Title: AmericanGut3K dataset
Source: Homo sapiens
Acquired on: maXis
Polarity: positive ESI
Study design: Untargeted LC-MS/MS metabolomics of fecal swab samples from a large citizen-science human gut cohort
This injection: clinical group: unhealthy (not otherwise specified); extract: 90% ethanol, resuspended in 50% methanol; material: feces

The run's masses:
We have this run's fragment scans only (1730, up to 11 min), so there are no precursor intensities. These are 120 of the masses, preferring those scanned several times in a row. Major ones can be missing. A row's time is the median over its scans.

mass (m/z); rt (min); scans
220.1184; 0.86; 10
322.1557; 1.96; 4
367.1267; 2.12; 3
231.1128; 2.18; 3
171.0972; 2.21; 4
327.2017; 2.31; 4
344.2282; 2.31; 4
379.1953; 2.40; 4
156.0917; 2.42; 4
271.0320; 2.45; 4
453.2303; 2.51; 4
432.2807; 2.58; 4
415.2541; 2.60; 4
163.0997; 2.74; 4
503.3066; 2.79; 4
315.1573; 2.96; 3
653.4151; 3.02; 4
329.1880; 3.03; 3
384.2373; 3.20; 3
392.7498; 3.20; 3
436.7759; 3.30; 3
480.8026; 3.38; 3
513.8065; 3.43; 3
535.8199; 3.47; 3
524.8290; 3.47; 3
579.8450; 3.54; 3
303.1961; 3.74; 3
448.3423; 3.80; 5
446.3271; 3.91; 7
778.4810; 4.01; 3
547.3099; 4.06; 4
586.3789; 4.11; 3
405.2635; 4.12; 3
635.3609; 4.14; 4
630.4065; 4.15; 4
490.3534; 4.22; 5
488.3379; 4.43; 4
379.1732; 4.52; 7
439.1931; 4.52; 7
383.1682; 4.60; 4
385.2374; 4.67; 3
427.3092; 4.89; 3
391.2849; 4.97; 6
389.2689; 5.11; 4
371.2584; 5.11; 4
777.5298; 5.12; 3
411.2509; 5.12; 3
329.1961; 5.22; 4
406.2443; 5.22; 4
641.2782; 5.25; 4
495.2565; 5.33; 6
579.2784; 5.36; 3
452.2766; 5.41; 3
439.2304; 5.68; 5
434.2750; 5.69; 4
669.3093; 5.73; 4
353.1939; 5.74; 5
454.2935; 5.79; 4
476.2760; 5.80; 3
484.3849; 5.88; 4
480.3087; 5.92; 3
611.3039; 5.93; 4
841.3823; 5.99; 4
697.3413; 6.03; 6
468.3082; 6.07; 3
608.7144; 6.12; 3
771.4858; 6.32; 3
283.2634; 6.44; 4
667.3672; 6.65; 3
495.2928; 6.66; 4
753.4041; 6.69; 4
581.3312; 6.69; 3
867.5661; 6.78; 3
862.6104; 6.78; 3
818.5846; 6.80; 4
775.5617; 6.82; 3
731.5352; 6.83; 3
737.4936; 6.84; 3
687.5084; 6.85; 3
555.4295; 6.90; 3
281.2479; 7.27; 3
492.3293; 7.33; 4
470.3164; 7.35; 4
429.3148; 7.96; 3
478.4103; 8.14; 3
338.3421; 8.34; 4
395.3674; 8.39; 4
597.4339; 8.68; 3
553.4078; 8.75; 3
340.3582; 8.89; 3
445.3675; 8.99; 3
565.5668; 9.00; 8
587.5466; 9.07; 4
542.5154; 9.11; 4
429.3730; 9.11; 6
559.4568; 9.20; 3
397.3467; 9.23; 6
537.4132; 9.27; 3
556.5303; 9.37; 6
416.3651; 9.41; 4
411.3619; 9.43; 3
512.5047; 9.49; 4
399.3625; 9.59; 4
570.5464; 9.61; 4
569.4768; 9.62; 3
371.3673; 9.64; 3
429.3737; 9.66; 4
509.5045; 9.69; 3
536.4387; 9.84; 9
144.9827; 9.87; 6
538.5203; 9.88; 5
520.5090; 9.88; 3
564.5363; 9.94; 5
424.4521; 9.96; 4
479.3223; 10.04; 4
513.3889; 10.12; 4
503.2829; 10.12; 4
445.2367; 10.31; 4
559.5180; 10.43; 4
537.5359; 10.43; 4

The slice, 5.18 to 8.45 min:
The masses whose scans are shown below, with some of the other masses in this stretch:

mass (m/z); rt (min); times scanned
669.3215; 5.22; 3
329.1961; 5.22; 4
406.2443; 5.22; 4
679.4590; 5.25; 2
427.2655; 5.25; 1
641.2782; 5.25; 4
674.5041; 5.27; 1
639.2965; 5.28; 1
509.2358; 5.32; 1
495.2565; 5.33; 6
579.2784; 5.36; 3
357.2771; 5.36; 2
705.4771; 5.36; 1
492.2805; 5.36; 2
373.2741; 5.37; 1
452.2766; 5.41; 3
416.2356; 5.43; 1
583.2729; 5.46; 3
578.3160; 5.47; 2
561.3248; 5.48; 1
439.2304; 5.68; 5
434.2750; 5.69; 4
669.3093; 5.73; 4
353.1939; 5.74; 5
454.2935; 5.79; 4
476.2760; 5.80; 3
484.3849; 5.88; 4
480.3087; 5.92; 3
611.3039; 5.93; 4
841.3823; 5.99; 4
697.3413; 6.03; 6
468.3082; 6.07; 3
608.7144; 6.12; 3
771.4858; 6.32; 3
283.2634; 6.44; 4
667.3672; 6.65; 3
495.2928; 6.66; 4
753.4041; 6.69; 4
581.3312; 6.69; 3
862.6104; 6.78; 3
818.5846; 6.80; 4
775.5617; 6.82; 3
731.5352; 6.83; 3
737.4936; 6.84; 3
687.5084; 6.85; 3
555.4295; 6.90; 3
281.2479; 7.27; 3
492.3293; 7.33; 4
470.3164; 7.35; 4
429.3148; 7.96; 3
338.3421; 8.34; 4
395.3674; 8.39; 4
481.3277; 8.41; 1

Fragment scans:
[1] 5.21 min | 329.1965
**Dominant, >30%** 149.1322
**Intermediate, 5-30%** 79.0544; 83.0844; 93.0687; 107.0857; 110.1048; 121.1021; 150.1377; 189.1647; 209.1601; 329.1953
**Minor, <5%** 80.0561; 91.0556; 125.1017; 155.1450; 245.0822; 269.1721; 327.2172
Ion C17H29O6+, likely [M+H]+ of C17H28O6; structure open. This scan alone may not settle the call.
Peak assignments: m/z 329.1953 C17H29O6+ (precursor); m/z 149.1322 C11H17+ loss of C6H12O6; m/z 107.0857 C8H11+; m/z 93.0687 C7H9+; m/z 83.0844 C6H11+; m/z 79.0544 C6H7+

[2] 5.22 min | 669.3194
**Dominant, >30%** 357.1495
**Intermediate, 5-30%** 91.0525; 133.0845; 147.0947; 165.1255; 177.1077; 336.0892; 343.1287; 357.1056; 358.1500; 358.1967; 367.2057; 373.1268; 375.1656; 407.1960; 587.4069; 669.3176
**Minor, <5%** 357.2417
Tentative composition C35H50NaO11+. This ion alone may not settle the call.
Peak assignments: m/z 669.3176 C35H50NaO11+ (precursor); m/z 375.1656 C17H27O9+; m/z 367.2057 C27H27O+; m/z 357.2417 C23H33O3+; m/z 343.1287 C21H20NaO3+; m/z 165.1255 C9H18NaO+

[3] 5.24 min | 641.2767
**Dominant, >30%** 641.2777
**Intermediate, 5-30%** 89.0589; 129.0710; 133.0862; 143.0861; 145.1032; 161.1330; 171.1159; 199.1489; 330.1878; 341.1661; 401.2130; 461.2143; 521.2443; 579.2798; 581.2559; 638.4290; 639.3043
Neutral losses: C2H4O2 to 581.2559, C6H12O6 to 461.2143. Small ions: 171.1159 C13H15+, 161.1330 C12H17+, 143.0861 C11H11+, 89.0589 C4H9O2+. Formula: undetermined. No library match.

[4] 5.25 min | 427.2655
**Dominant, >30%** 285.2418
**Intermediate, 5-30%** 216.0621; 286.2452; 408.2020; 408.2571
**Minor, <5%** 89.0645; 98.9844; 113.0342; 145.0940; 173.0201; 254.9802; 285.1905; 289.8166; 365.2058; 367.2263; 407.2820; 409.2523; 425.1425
Formula: undetermined. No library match.

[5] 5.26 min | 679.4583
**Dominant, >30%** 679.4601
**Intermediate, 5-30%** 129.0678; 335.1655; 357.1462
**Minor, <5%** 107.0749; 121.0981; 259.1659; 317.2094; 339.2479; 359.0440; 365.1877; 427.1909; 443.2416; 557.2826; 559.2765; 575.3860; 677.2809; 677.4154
Tentative composition C33H68NaO12+. This ion alone may not settle the call.

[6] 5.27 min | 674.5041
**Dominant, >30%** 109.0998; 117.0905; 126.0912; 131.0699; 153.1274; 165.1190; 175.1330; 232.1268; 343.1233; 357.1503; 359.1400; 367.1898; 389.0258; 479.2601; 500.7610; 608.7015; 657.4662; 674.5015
Ion formula C33H72NO12+; adduct and structure open. This scan alone may not settle the call.

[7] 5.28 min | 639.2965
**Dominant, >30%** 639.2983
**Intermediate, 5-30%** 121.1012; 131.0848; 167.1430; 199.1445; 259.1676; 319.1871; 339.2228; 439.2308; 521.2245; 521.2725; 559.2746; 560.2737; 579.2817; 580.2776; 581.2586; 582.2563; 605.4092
Tentative composition C30H48NaO13+. This scan alone may not settle the call.
Peak assignments: m/z 639.2983 C30H48NaO13+ (precursor); m/z 579.2817 C30H43O11+; m/z 521.2245 C23H37O13+ loss of C7H11Na; m/z 319.1871 C17H28NaO4+; m/z 167.1430 C11H19O+; m/z 131.0848 C10H11+; m/z 121.1012 C9H13+

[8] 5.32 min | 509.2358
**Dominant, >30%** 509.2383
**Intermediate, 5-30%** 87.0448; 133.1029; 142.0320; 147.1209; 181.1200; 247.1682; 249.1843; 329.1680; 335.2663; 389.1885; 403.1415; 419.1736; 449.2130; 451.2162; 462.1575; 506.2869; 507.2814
Tentative composition C24H38NaO10+. This scan alone may not settle the call.

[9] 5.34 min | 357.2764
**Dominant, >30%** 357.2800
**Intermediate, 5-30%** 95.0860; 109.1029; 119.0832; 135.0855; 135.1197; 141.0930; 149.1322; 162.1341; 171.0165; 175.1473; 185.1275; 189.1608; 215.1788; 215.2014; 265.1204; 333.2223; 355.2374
Ion formula C24H37O2+; adduct and structure open. This scan alone may not settle the call.

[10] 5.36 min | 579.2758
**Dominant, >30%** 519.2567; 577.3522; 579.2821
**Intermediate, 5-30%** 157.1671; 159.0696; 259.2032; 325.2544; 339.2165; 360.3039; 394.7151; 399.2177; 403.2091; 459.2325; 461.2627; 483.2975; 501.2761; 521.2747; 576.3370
Formula: undetermined. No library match.

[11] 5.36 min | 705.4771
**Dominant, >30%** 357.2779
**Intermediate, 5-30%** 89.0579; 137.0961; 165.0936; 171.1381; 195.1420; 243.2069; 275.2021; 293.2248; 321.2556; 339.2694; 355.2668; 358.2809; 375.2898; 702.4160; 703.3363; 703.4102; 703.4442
Small ions: 171.1381 C10H19O2+, 137.0961 C9H13O+. Formula: undetermined. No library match.

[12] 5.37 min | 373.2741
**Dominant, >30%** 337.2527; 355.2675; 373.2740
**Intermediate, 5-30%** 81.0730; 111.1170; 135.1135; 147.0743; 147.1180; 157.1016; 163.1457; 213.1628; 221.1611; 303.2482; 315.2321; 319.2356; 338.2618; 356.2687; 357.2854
Ion formula C24H37O3+; adduct and structure open.

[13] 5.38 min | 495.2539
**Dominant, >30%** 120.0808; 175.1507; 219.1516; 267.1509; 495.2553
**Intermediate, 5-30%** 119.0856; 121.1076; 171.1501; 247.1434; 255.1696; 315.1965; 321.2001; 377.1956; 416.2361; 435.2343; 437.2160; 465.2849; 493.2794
Neutral losses: C2H4O2 to 435.2343, C12H20O10 to 171.1501. Small ions: 120.0808 C8H10N+, 119.0856 C9H11+. Formula: undetermined. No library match.

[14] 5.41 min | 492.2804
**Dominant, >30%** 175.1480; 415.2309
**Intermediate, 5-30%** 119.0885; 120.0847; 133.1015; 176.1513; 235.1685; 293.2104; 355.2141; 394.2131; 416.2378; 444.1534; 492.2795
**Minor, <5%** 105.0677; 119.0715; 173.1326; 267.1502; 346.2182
Ion C23H42NO10+, likely [M+NH4]+ of C23H38O10; structure open.
Peak assignments: m/z 492.2795 C23H42NO10+ (precursor); m/z 416.2378 C21H36O8+•; m/z 415.2309 C21H35O8+ loss of C2H7NO2; m/z 293.2104 C18H29O3+ loss of C5H13NO7; m/z 235.1685 C15H23O2+; m/z 175.1480 C13H19+; m/z 173.1326 C13H17+
Chance of each structure for C23H38O10 [M+NH4]+: 0.09 (4,6,7,9-tetraacetyloxy-5-propyldecan-2-yl) acetate, CCCC(C(CC(C)OC(C)=O)OC(C)=O)C(OC(C)=O)C(CC(C)OC(C)=O)OC(C)=O; 0.05 CCCC(CC(CC(CC(CC(C)OC(C)=O)OC(C)=O)OC(C)=O)OC(C)=O)OC(C)=O (in silico); 0.86 not listed

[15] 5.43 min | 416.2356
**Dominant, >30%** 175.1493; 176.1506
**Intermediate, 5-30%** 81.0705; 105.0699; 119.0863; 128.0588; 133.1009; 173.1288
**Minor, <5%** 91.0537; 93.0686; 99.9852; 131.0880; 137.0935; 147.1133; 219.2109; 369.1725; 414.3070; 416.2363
Ion C23H34N3O2S+, likely [M+H]+ of C23H33N3O2S; structure open.

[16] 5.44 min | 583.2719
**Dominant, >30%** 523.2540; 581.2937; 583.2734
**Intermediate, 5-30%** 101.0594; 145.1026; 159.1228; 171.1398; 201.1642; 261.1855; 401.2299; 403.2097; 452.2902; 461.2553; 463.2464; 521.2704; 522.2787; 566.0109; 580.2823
Tentative composition C27H44NaO12+. This scan alone may not settle the call.
Peak assignments: m/z 583.2734 C27H44NaO12+ (precursor); m/z 523.2540 C27H39O10+; m/z 522.2787 C26H43NaO9+•; m/z 521.2704 C26H42NaO9+ loss of CH2O3; m/z 403.2097 C21H32NaO6+ loss of C6H12O6; m/z 261.1855 C17H25O2+; m/z 201.1642 C15H21+; m/z 101.0594 C5H9O2+

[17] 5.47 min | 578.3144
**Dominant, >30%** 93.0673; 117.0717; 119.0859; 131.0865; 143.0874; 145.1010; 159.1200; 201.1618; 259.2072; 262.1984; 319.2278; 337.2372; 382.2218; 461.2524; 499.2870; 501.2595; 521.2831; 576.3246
Tentative composition C27H48NO12+. This scan alone may not settle the call.

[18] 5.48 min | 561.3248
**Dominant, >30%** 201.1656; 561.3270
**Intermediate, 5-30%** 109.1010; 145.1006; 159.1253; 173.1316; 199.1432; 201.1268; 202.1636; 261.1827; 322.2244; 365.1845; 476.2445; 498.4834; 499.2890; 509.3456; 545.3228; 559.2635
Tentative composition C26H50NaO11+. This scan alone may not settle the call.

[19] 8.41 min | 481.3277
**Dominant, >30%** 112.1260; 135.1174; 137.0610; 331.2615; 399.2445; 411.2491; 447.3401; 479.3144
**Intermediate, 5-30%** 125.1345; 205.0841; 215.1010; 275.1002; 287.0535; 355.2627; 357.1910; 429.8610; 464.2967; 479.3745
Neutral losses: H2S to 447.3401. Small ions: 135.1174 C10H15+. Formula: undetermined. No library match.

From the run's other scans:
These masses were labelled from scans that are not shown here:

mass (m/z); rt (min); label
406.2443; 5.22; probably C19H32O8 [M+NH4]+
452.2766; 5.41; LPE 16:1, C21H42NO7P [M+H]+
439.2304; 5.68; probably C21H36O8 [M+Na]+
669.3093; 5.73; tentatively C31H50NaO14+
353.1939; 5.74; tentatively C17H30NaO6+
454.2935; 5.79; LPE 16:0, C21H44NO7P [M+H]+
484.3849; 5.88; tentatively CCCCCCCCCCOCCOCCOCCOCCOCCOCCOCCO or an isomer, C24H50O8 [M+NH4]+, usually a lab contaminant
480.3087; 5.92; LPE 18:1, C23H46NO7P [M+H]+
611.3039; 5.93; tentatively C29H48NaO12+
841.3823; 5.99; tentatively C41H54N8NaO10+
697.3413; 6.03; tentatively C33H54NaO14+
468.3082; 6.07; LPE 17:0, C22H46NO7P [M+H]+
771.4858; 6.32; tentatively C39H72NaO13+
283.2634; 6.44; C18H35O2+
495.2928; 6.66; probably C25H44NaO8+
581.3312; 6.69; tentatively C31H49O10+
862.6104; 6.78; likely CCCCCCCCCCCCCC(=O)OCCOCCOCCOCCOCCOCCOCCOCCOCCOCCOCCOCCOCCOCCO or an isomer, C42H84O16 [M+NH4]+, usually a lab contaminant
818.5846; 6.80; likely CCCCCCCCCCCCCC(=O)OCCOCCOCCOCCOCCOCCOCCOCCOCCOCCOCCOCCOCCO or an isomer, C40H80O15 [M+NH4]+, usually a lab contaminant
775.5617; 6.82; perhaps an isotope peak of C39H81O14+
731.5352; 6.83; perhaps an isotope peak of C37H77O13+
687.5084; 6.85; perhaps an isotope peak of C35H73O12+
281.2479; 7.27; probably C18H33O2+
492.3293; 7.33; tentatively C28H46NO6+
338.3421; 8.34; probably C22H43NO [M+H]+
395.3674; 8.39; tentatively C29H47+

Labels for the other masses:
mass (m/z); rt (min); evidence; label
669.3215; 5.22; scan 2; tentatively C35H50NaO11+
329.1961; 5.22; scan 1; probably C17H28O6 [M+H]+
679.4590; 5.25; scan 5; tentatively C33H68NaO12+
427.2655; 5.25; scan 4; unknown
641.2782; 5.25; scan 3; unknown
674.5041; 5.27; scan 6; probably C33H72NO12+
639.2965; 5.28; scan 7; tentatively C30H48NaO13+
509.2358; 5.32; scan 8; tentatively C24H38NaO10+
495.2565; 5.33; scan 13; unknown
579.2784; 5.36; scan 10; unknown
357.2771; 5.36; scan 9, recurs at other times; probably C24H37O2+ (perhaps background, or a peak's tail)
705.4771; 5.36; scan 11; unknown
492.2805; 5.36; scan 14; probably C23H38O10 [M+NH4]+
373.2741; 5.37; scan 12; probably C24H37O3+
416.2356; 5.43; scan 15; probably C23H33N3O2S [M+H]+
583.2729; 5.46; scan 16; tentatively C27H44NaO12+
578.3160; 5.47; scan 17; tentatively C27H48NO12+
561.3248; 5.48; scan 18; tentatively C26H50NaO11+, in a PEG-type series, so probably a contaminant
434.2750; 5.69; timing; probably [M+NH4]+ of the molecule that gives 439.2304 (C21H36O8)
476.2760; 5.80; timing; probably [M+Na]+ of the molecule that gives 454.2935 (LPE 16:0)
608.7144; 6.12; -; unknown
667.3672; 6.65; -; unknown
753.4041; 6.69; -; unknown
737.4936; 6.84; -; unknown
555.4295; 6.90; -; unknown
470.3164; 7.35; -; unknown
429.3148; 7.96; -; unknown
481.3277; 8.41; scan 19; unknown

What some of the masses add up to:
- At 5.68 min, 2 masses probably come from one molecule, C21H36O8: 439.2304 [M+Na]+ and 434.2750 [M+NH4]+.
- At 5.79 min, 2 masses probably come from one molecule, LPE 16:0 (C21H44NO7P): 454.2935 [M+H]+ and 476.2760 [M+Na]+.